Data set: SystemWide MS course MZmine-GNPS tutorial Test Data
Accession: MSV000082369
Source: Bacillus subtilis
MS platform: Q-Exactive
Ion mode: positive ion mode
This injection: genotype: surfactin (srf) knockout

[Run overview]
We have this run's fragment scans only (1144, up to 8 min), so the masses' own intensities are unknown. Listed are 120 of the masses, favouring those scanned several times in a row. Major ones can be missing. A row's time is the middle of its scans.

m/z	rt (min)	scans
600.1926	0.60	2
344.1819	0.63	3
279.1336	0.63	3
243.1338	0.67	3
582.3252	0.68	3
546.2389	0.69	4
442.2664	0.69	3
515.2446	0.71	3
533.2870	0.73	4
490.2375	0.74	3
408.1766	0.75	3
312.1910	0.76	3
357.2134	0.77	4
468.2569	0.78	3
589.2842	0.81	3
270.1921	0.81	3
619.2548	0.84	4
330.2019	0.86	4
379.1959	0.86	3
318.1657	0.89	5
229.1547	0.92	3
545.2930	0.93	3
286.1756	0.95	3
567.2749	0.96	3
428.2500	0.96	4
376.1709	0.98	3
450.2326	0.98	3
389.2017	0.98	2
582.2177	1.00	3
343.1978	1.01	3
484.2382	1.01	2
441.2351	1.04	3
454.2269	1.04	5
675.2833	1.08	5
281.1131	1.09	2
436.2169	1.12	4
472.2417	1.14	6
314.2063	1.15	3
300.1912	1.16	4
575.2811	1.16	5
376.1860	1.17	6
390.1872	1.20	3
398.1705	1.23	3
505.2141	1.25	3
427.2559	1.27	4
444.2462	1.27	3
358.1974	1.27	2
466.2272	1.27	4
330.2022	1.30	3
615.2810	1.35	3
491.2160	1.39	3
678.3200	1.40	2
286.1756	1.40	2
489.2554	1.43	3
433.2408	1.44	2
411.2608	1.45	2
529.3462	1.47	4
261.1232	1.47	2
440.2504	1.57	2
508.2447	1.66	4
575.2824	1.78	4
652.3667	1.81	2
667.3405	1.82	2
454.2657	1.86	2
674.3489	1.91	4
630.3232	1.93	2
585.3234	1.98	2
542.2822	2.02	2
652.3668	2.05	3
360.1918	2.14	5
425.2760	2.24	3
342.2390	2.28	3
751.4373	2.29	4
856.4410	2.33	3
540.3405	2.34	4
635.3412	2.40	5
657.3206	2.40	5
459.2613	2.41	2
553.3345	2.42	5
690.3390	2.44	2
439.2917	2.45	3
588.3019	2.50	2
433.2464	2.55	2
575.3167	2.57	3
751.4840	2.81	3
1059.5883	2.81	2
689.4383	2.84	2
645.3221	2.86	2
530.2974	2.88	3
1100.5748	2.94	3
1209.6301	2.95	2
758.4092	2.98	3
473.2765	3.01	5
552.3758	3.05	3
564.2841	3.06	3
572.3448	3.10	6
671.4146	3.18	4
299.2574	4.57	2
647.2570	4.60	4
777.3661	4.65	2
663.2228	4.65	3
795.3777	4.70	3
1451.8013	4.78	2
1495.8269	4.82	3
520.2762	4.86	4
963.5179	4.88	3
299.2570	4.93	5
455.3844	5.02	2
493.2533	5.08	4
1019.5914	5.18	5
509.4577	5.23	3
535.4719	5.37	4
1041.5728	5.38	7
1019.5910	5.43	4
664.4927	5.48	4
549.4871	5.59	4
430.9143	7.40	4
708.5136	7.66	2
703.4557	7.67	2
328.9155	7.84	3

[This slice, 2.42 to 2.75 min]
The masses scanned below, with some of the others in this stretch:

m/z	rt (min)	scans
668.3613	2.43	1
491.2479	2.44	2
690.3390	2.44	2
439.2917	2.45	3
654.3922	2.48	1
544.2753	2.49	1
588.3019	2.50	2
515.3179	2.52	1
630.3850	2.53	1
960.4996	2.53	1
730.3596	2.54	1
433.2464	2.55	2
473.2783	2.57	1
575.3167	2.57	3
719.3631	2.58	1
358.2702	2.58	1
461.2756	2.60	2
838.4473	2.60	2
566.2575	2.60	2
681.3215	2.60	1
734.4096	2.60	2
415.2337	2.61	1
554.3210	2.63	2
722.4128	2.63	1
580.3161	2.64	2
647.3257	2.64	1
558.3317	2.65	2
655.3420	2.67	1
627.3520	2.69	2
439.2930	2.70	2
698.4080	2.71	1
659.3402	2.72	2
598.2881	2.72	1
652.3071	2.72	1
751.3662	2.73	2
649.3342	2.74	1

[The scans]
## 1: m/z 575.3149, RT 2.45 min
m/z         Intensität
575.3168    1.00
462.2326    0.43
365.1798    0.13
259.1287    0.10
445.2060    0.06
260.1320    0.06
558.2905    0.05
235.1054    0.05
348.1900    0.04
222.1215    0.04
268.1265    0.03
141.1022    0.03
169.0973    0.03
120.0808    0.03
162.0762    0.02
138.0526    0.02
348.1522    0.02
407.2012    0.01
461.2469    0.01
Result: [M+Na]+ of C26H44N6O7; a weak lead is CCC(C)C(NC(=O)C(N)CC(N)=O)C(=O)N1CCCC1C(=O)N1CCCC1C(=O)NC(CC(C)C)C(=O)O or something close to it. Confidence 0.52. Class: Polypeptides.
Candidates for C26H44N6O7 [M+Na]+, with the chance of each:
- CCC(C)C(NC(=O)C(N)CC(N)=O)C(=O)N1CCCC1C(=O)N1CCCC1C(=O)NC(CC(C)C)C(=O)O (0.43)
- CCC(C)C(NC(=O)C1CCCN1C(=O)C1CCCN1C(=O)C(NC(=O)C(N)CC(N)=O)C(C)CC)C(=O)O (in silico) (0.03)
- not listed (0.54)
Assigned peaks:
- 120.0808 C8H10N+
- 138.0526 C5H9NNaO2+
- 141.1022 C7H13N2O+
- 162.0762 C6H12NO4+
- 169.0973 C8H13N2O2+
- 222.1215 C9H17N3NaO2+
- 235.1054 C10H16N2NaO3+
- 260.1320 C7H19N5NaO4+
- 268.1265 C10H19N3NaO4+
- 348.1900 C16H27N3NaO4+
- 365.1798 C15H26N4NaO5+
- 445.2060 C20H30N4NaO6+
- 462.2326 C20H33N5NaO6+
- 558.2905 C26H41N5NaO7+ loss of NH3
- 575.3168 precursor

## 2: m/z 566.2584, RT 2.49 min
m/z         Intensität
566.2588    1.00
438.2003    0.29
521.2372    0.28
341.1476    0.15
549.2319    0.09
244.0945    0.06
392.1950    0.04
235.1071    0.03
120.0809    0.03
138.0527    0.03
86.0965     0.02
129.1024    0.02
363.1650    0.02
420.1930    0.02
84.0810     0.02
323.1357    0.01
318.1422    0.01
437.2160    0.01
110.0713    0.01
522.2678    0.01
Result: C27H37N5NaO7+; most likely C27H37N5O7 as [M+Na]+. No structure assigned. Confidence 1.00. Class: Polypeptides.
Assigned peaks:
- 84.0810 C5H10N+
- 86.0965 C5H12N+
- 120.0809 C8H10N+
- 129.1024 C6H13N2O+
- 138.0527 C5H9NNaO2+
- 235.1071 C12H15N2O3+
- 244.0945 C12H15NNaO3+
- 341.1476 C17H22N2NaO4+
- 392.1950 C21H27N3NaO3+
- 420.1930 C24H26N3O4+
- 521.2372 C26H34N4NaO6+ loss of CH3NO
- 549.2319 C27H34N4NaO7+ loss of NH3
- 566.2588 precursor

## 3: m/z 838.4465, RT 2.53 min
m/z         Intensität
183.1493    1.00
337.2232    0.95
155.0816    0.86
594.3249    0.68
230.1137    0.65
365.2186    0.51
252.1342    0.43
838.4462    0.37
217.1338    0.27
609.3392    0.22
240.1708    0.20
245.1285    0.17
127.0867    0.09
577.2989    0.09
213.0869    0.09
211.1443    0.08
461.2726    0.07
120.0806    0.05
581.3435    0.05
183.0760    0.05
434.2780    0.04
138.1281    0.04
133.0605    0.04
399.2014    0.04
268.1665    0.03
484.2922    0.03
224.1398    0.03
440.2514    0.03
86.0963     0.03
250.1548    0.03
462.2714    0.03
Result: C41H60N9O10+; most likely C41H59N9O10 as [M+H]+. No structure assigned. Confidence 0.95. Class: Peptidomimetics.
Candidates for C41H59N9O10 [M+H]+, with the chance of each:
- CCC(C)C(NC(=O)C1CCCN1C(=O)CNC(=O)C1CCCN1C(=O)C(Cc1ccccc1)NC(=O)C1CCCN1)C(=O)N1CCCC1C(=O)NC(CC(N)=O)C(=O)O (0.45)
- CC(C)CC(NC(=O)C1CCCN1C(=O)CNC(=O)C1CCCN1C(=O)C(Cc1ccccc1)NC(=O)C1CCCN1)C(=O)N1CCCC1C(=O)NC(CC(N)=O)C(=O)O (in silico) (0.04)
- not listed (0.51)
Assigned peaks:
- 120.0806 C8H10N+
- 127.0867 C6H11N2O+
- 138.1281 C9H16N+
- 155.0816 C7H11N2O2+
- 183.0760 C8H11N2O3+
- 183.1493 C10H19N2O+
- 211.1443 C11H19N2O2+
- 213.0869 C9H13N2O4+
- 217.1338 C13H17N2O+
- 230.1137 C9H16N3O4+
- 240.1708 C12H22N3O2+
- 245.1285 C14H17N2O2+
- 252.1342 C12H18N3O3+
- 838.4462 precursor

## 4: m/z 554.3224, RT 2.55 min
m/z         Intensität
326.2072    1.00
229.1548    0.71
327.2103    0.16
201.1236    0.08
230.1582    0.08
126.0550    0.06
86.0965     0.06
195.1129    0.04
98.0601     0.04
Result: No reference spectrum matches. Tentative formulas, best first: C31H44N3O6+, score 0.36. Low-mass fragments fit 126.0550 C6H8NO2+, 86.0965 C5H12N+.

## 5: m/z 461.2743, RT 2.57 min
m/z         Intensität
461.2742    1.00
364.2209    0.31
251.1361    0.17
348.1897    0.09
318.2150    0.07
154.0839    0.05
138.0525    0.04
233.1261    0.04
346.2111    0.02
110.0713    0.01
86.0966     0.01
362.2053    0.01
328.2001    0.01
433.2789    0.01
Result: C22H38N4NaO5+; most likely C22H38N4O5 as [M+Na]+. No structure assigned. Confidence 1.00. Class: Polypeptides.
Candidates for C22H38N4O5 [M+Na]+, with the chance of each:
- CC(C)CC(N)C(=O)N1CCCC1C(=O)NC(CC(C)C)C(=O)N1CCCC1C(=O)O (in silico) (0.07)
- CCC(C)C(NC(=O)C1CCCN1C(=O)C(N)CC(C)C)C(=O)N1CCCC1C(=O)O (in silico) (0.05)
- CCC(C)C(N)C(=O)N1CCCC1C(=O)NC(CC(C)C)C(=O)N1CCCC1C(=O)O (in silico) (0.03)
- not listed (0.85)
Assigned peaks:
- 86.0966 C5H12N+
- 110.0713 C5H8N3+
- 138.0525 C5H9NNaO2+
- 154.0839 C6H13NNaO2+
- 233.1261 C11H18N2NaO2+
- 318.2150 C16H29N3NaO2+
- 346.2111 C17H29N3NaO3+
- 348.1897 C16H27N3NaO4+
- 364.2209 C17H31N3NaO4+ loss of C5H7NO
- 461.2742 precursor

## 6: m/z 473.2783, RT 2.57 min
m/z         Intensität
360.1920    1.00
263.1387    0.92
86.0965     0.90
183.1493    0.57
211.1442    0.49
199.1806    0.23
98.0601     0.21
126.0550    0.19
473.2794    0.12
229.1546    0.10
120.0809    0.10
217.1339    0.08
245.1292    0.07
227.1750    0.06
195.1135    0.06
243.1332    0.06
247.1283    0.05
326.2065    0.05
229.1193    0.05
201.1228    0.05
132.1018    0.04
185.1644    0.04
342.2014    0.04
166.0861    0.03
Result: C25H37N4O5+; most likely C25H36N4O5 as [M+H]+. No structure assigned. Confidence 0.99. Class: Polypeptides.
Candidates for C25H36N4O5 [M+H]+, with the chance of each:
- CCC(C)C(N)C(=O)N1CCCC1C(=O)N1CCCC1C(=O)NC(Cc1ccccc1)C(=O)O (in silico) (0.10)
- CC(C)CC(N)C(=O)N1CCCC1C(=O)N1CCCC1C(=O)NC(Cc1ccccc1)C(=O)O (in silico) (0.08)
- not listed (0.82)
Assigned peaks:
- 86.0965 C5H12N+
- 98.0601 C5H8NO+
- 120.0809 C8H10N+
- 126.0550 C6H8NO2+
- 132.1018 C6H14NO2+
- 183.1493 C10H19N2O+
- 195.1135 C10H15N2O2+
- 199.1806 C11H23N2O+
- 201.1228 C9H17N2O3+
- 211.1442 C11H19N2O2+
- 217.1339 C13H17N2O+
- 227.1750 C12H23N2O2+
- 229.1193 C10H17N2O4+
- 229.1546 C11H21N2O3+
- 243.1332 C11H19N2O4+
- 245.1292 C14H17N2O2+
- 247.1283 C10H19N2O5+
- 263.1387 C14H19N2O3+
- 326.2065 C16H28N3O4+
- 360.1920 C19H26N3O4+
- 473.2794 precursor

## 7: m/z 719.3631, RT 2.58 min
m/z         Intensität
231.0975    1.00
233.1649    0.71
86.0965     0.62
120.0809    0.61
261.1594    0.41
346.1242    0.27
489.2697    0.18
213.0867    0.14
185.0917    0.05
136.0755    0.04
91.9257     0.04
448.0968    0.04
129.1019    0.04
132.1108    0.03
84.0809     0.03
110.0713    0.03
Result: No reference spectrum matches. No confident formula. Low-mass fragments fit 120.0809 C8H10N+, 86.0965 C5H12N+. Possible markers: 120.0809 (phenylalanine immonium), 86.0965 (leucine or isoleucine immonium).

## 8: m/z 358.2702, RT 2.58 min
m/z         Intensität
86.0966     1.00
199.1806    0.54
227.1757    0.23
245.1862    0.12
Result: C18H36N3O4+; most likely C18H35N3O4 as [M+H]+. No structure assigned. Confidence 0.99.
Candidates for C18H35N3O4 [M+H]+, with the chance of each:
- Leu-leu-leu, CC(C)CC(N)C(=O)NC(CC(C)C)C(=O)NC(CC(C)C)C(=O)O (0.15)
- Ile-Ile-Ile, CCC(C)C(N)C(=O)NC(C(=O)NC(C(=O)O)C(C)CC)C(C)CC (0.04)
- not listed (0.81)
Assigned peaks:
- 86.0966 C5H12N+
- 199.1806 C11H23N2O+
- 227.1757 C12H23N2O2+
- 245.1862 C12H25N2O3+

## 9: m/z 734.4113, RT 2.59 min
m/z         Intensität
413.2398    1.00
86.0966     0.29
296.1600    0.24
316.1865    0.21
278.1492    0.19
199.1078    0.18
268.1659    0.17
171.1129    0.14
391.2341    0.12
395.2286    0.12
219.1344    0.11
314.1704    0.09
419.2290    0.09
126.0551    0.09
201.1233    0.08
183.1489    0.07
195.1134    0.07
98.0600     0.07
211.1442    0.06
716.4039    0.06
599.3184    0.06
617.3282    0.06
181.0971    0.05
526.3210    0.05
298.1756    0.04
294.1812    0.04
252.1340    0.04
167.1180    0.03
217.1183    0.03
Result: Ion formula probably C35H56N7O10+. Confidence 0.55.
Assigned peaks:
- 86.0966 C5H12N+
- 98.0600 C5H8NO+
- 126.0551 C6H8NO2+
- 171.1129 C8H15N2O2+
- 181.0971 C9H13N2O2+
- 183.1489 C10H19N2O+
- 195.1134 C10H15N2O2+
- 199.1078 C9H15N2O3+
- 201.1233 C9H17N2O3+
- 211.1442 C11H19N2O2+
- 268.1659 C13H22N3O3+
- 278.1492 C14H20N3O3+
- 296.1600 C14H22N3O4+
- 298.1756 C14H24N3O4+
- 314.1704 C14H24N3O5+
- 316.1865 C14H26N3O5+
- 599.3184 C30H43N6O7+
- 617.3282 C30H45N6O8+

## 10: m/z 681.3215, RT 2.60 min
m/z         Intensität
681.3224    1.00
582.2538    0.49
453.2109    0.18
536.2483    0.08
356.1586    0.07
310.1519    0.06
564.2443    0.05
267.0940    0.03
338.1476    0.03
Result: C32H46N6NaO9+; most likely C32H46N6O9 as [M+Na]+. No structure assigned. Confidence 0.99.
Assigned peaks:
- 267.0940 C7H15N4O7+
- 338.1476 C17H21N3NaO3+
- 356.1586 C17H23N3NaO4+
- 681.3224 precursor

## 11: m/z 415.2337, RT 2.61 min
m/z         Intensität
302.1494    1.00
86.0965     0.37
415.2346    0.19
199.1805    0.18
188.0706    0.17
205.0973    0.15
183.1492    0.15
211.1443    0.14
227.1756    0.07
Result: [M+H]+ of C22H30N4O4; a weak lead is CC(C)CC(N)C(=O)N1CCCC1C(=O)NC(Cc1c[nH]c2ccccc12)C(=O)O or something close to it. Confidence 0.52. Class: Carboxylic acids and derivatives.
Candidates for C22H30N4O4 [M+H]+, with the chance of each:
- CC(C)CC(N)C(=O)N1CCCC1C(=O)NC(Cc1c[nH]c2ccccc12)C(=O)O (0.25)
- CCC(C)C(N)C(=O)N1CCCC1C(=O)NC(Cc1c[nH]c2ccccc12)C(=O)O (0.18)
- not listed (0.57)
Assigned peaks:
- 86.0965 C5H12N+
- 183.1492 C10H19N2O+
- 188.0706 C11H10NO2+
- 199.1805 C11H23N2O+
- 205.0973 C11H13N2O2+
- 211.1443 C11H19N2O2+
- 227.1756 C12H23N2O2+
- 302.1494 C16H20N3O3+
- 415.2346 precursor

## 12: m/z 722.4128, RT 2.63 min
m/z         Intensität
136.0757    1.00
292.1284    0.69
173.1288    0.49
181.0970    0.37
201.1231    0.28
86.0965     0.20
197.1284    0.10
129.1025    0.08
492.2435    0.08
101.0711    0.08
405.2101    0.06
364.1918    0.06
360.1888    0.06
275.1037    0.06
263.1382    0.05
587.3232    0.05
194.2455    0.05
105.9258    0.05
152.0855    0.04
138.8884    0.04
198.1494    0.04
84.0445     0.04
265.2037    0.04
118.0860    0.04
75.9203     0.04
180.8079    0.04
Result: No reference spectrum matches. No confident formula. Low-mass fragments fit 173.1288 C8H17N2O2+, 136.0757 C8H10NO+, 129.1025 C6H13N2O+, 101.0711 C4H9N2O+, 86.0965 C5H12N+. Possible markers: 136.0757 (tyrosine immonium), 86.0965 (leucine or isoleucine immonium).

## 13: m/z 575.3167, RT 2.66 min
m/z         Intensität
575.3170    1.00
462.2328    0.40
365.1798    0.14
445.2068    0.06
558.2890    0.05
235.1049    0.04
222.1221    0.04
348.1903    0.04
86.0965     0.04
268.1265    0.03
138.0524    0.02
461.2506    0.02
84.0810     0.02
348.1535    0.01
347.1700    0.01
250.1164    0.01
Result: C26H44N6NaO7+; most likely C26H44N6O7 as [M+Na]+. No structure assigned. Confidence 0.97.
Candidates for C26H44N6O7 [M+Na]+, with the chance of each:
- CCC(C)C(NC(=O)C(N)CC(N)=O)C(=O)N1CCCC1C(=O)N1CCCC1C(=O)NC(CC(C)C)C(=O)O (0.43)
- CCC(C)C(NC(=O)C1CCCN1C(=O)C1CCCN1C(=O)C(NC(=O)C(N)CC(N)=O)C(C)CC)C(=O)O (in silico) (0.03)
- not listed (0.54)
Assigned peaks:
- 86.0965 C5H12N+
- 138.0524 C5H9NNaO2+
- 222.1221 C9H17N3NaO2+
- 235.1049 C10H16N2NaO3+
- 268.1265 C10H19N3NaO4+
- 348.1903 C16H27N3NaO4+
- 365.1798 C15H26N4NaO5+
- 445.2068 C20H30N4NaO6+
- 462.2328 C20H33N5NaO6+
- 558.2890 C26H41N5NaO7+ loss of NH3
- 575.3170 precursor

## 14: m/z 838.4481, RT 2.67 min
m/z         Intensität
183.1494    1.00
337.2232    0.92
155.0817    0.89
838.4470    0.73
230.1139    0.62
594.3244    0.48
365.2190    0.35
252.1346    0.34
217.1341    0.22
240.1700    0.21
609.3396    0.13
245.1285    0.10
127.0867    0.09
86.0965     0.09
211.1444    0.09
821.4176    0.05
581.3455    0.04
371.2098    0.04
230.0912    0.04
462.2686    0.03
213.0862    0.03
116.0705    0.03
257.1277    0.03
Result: C41H60N9O10+; most likely C41H59N9O10 as [M+H]+. No structure assigned. Confidence 0.95.
Candidates for C41H59N9O10 [M+H]+, with the chance of each:
- CCC(C)C(NC(=O)C1CCCN1C(=O)CNC(=O)C1CCCN1C(=O)C(Cc1ccccc1)NC(=O)C1CCCN1)C(=O)N1CCCC1C(=O)NC(CC(N)=O)C(=O)O (0.45)
- CC(C)CC(NC(=O)C1CCCN1C(=O)CNC(=O)C1CCCN1C(=O)C(Cc1ccccc1)NC(=O)C1CCCN1)C(=O)N1CCCC1C(=O)NC(CC(N)=O)C(=O)O (in silico) (0.04)
- not listed (0.51)
Assigned peaks:
- 86.0965 C5H12N+
- 127.0867 C6H11N2O+
- 155.0817 C7H11N2O2+
- 183.1494 C10H19N2O+
- 211.1444 C11H19N2O2+
- 217.1341 C13H17N2O+
- 230.1139 C9H16N3O4+
- 240.1700 C12H22N3O2+
- 245.1285 C14H17N2O2+
- 252.1346 C12H18N3O3+
- 594.3244 C27H44N7O8+
- 821.4176 C41H57N8O10+ loss of NH3
- 838.4470 precursor

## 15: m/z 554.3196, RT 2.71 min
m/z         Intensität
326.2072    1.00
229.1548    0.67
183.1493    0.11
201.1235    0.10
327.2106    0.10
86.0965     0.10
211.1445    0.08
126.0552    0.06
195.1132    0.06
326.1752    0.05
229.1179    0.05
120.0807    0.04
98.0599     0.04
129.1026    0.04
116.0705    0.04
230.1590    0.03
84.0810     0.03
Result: C26H44N5O8+; most likely C26H43N5O8 as [M+H]+. No structure assigned. Confidence 0.91.
Candidates for C26H43N5O8 [M+H]+, with the chance of each:
- CCC(C)C(NC(=O)C1CCCN1C(=O)C1CCCN1C(=O)C(NC(=O)C(N)CC(=O)O)C(C)CC)C(=O)O (in silico) (0.08)
- CCC(C)C(NC(=O)C(N)CC(=O)O)C(=O)N1CCCC1C(=O)N1CCCC1C(=O)NC(CC(C)C)C(=O)O (in silico) (0.03)
- not listed (0.89)
Assigned peaks:
- 86.0965 C5H12N+
- 98.0599 C5H8NO+
- 116.0705 C5H10NO2+
- 120.0807 C8H10N+
- 126.0552 C6H8NO2+
- 129.1026 C6H13N2O+
- 183.1493 C10H19N2O+
- 195.1132 C10H15N2O2+
- 201.1235 C9H17N2O3+
- 211.1445 C11H19N2O2+
- 229.1179 C10H17N2O4+
- 229.1548 C11H21N2O3+
- 326.2072 C16H28N3O4+

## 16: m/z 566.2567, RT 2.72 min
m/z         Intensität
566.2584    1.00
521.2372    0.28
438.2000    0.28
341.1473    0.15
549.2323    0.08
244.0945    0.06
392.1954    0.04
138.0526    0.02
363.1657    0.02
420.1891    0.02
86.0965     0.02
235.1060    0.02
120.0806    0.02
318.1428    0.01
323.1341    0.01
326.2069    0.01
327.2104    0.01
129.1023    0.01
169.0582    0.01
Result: C27H37N5NaO7+; most likely C27H37N5O7 as [M+Na]+. No structure assigned. Confidence 1.00. Class: Polypeptides.
Assigned peaks:
- 86.0965 C5H12N+
- 120.0806 C8H10N+
- 138.0526 C5H9NNaO2+
- 235.1060 C10H16N2NaO3+
- 244.0945 C12H15NNaO3+
- 318.1428 C14H21N3NaO4+
- 326.2069 C16H28N3O4+
- 341.1473 C17H22N2NaO4+
- 363.1657 C17H23N4O5+
- 521.2372 C26H34N4NaO6+ loss of CH3NO
- 549.2323 C27H34N4NaO7+ loss of NH3
- 566.2584 precursor

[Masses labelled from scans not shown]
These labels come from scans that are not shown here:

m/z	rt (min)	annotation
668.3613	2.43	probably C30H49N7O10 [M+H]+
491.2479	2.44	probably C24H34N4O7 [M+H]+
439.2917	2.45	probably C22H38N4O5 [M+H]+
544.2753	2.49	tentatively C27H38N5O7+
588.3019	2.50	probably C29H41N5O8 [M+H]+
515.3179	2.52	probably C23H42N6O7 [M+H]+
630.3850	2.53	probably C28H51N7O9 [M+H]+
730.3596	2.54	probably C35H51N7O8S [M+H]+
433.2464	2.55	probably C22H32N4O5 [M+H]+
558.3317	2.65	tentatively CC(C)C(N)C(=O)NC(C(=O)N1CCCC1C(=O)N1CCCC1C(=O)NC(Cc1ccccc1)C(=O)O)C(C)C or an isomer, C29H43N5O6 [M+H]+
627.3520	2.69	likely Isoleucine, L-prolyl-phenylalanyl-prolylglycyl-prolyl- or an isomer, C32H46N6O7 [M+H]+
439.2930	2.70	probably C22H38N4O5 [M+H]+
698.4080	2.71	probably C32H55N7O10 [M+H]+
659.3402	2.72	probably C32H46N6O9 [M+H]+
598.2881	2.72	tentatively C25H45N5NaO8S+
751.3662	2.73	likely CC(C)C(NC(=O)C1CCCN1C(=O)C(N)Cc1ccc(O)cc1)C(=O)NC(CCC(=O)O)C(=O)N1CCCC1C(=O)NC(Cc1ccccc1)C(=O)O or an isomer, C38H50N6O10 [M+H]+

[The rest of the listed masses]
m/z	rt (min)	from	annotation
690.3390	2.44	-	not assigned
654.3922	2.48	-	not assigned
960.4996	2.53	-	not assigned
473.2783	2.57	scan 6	probably C25H36N4O5 [M+H]+
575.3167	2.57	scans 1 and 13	tentatively CCC(C)C(NC(=O)C(N)CC(N)=O)C(=O)N1CCCC1C(=O)N1CCCC1C(=O)NC(CC(C)C)C(=O)O or an isomer, C26H44N6O7 [M+Na]+
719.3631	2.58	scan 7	not assigned
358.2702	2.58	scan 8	probably C18H35N3O4 [M+H]+
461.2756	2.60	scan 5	probably C22H38N4O5 [M+Na]+
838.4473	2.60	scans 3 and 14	probably C41H59N9O10 [M+H]+
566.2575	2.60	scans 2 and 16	probably C27H37N5O7 [M+Na]+
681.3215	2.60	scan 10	probably C32H46N6O9 [M+Na]+
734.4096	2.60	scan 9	tentatively C35H56N7O10+
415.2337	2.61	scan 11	tentatively CC(C)CC(N)C(=O)N1CCCC1C(=O)NC(Cc1c[nH]c2ccccc12)C(=O)O or an isomer, C22H30N4O4 [M+H]+
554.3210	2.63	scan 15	probably C26H43N5O8 [M+H]+
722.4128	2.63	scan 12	not assigned
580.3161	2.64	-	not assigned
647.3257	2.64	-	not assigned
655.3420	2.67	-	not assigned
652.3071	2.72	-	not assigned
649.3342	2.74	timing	probably [M+Na]+ of the molecule that gives 627.3520 (C32H46N6O7)

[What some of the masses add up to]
- At 2.69 min, 2 masses probably come from one molecule, likely Isoleucine, L-prolyl-phenylalanyl-prolylglycyl-prolyl- or an isomer (C32H46N6O7): 627.3520 [M+H]+ and 649.3342 [M+Na]+.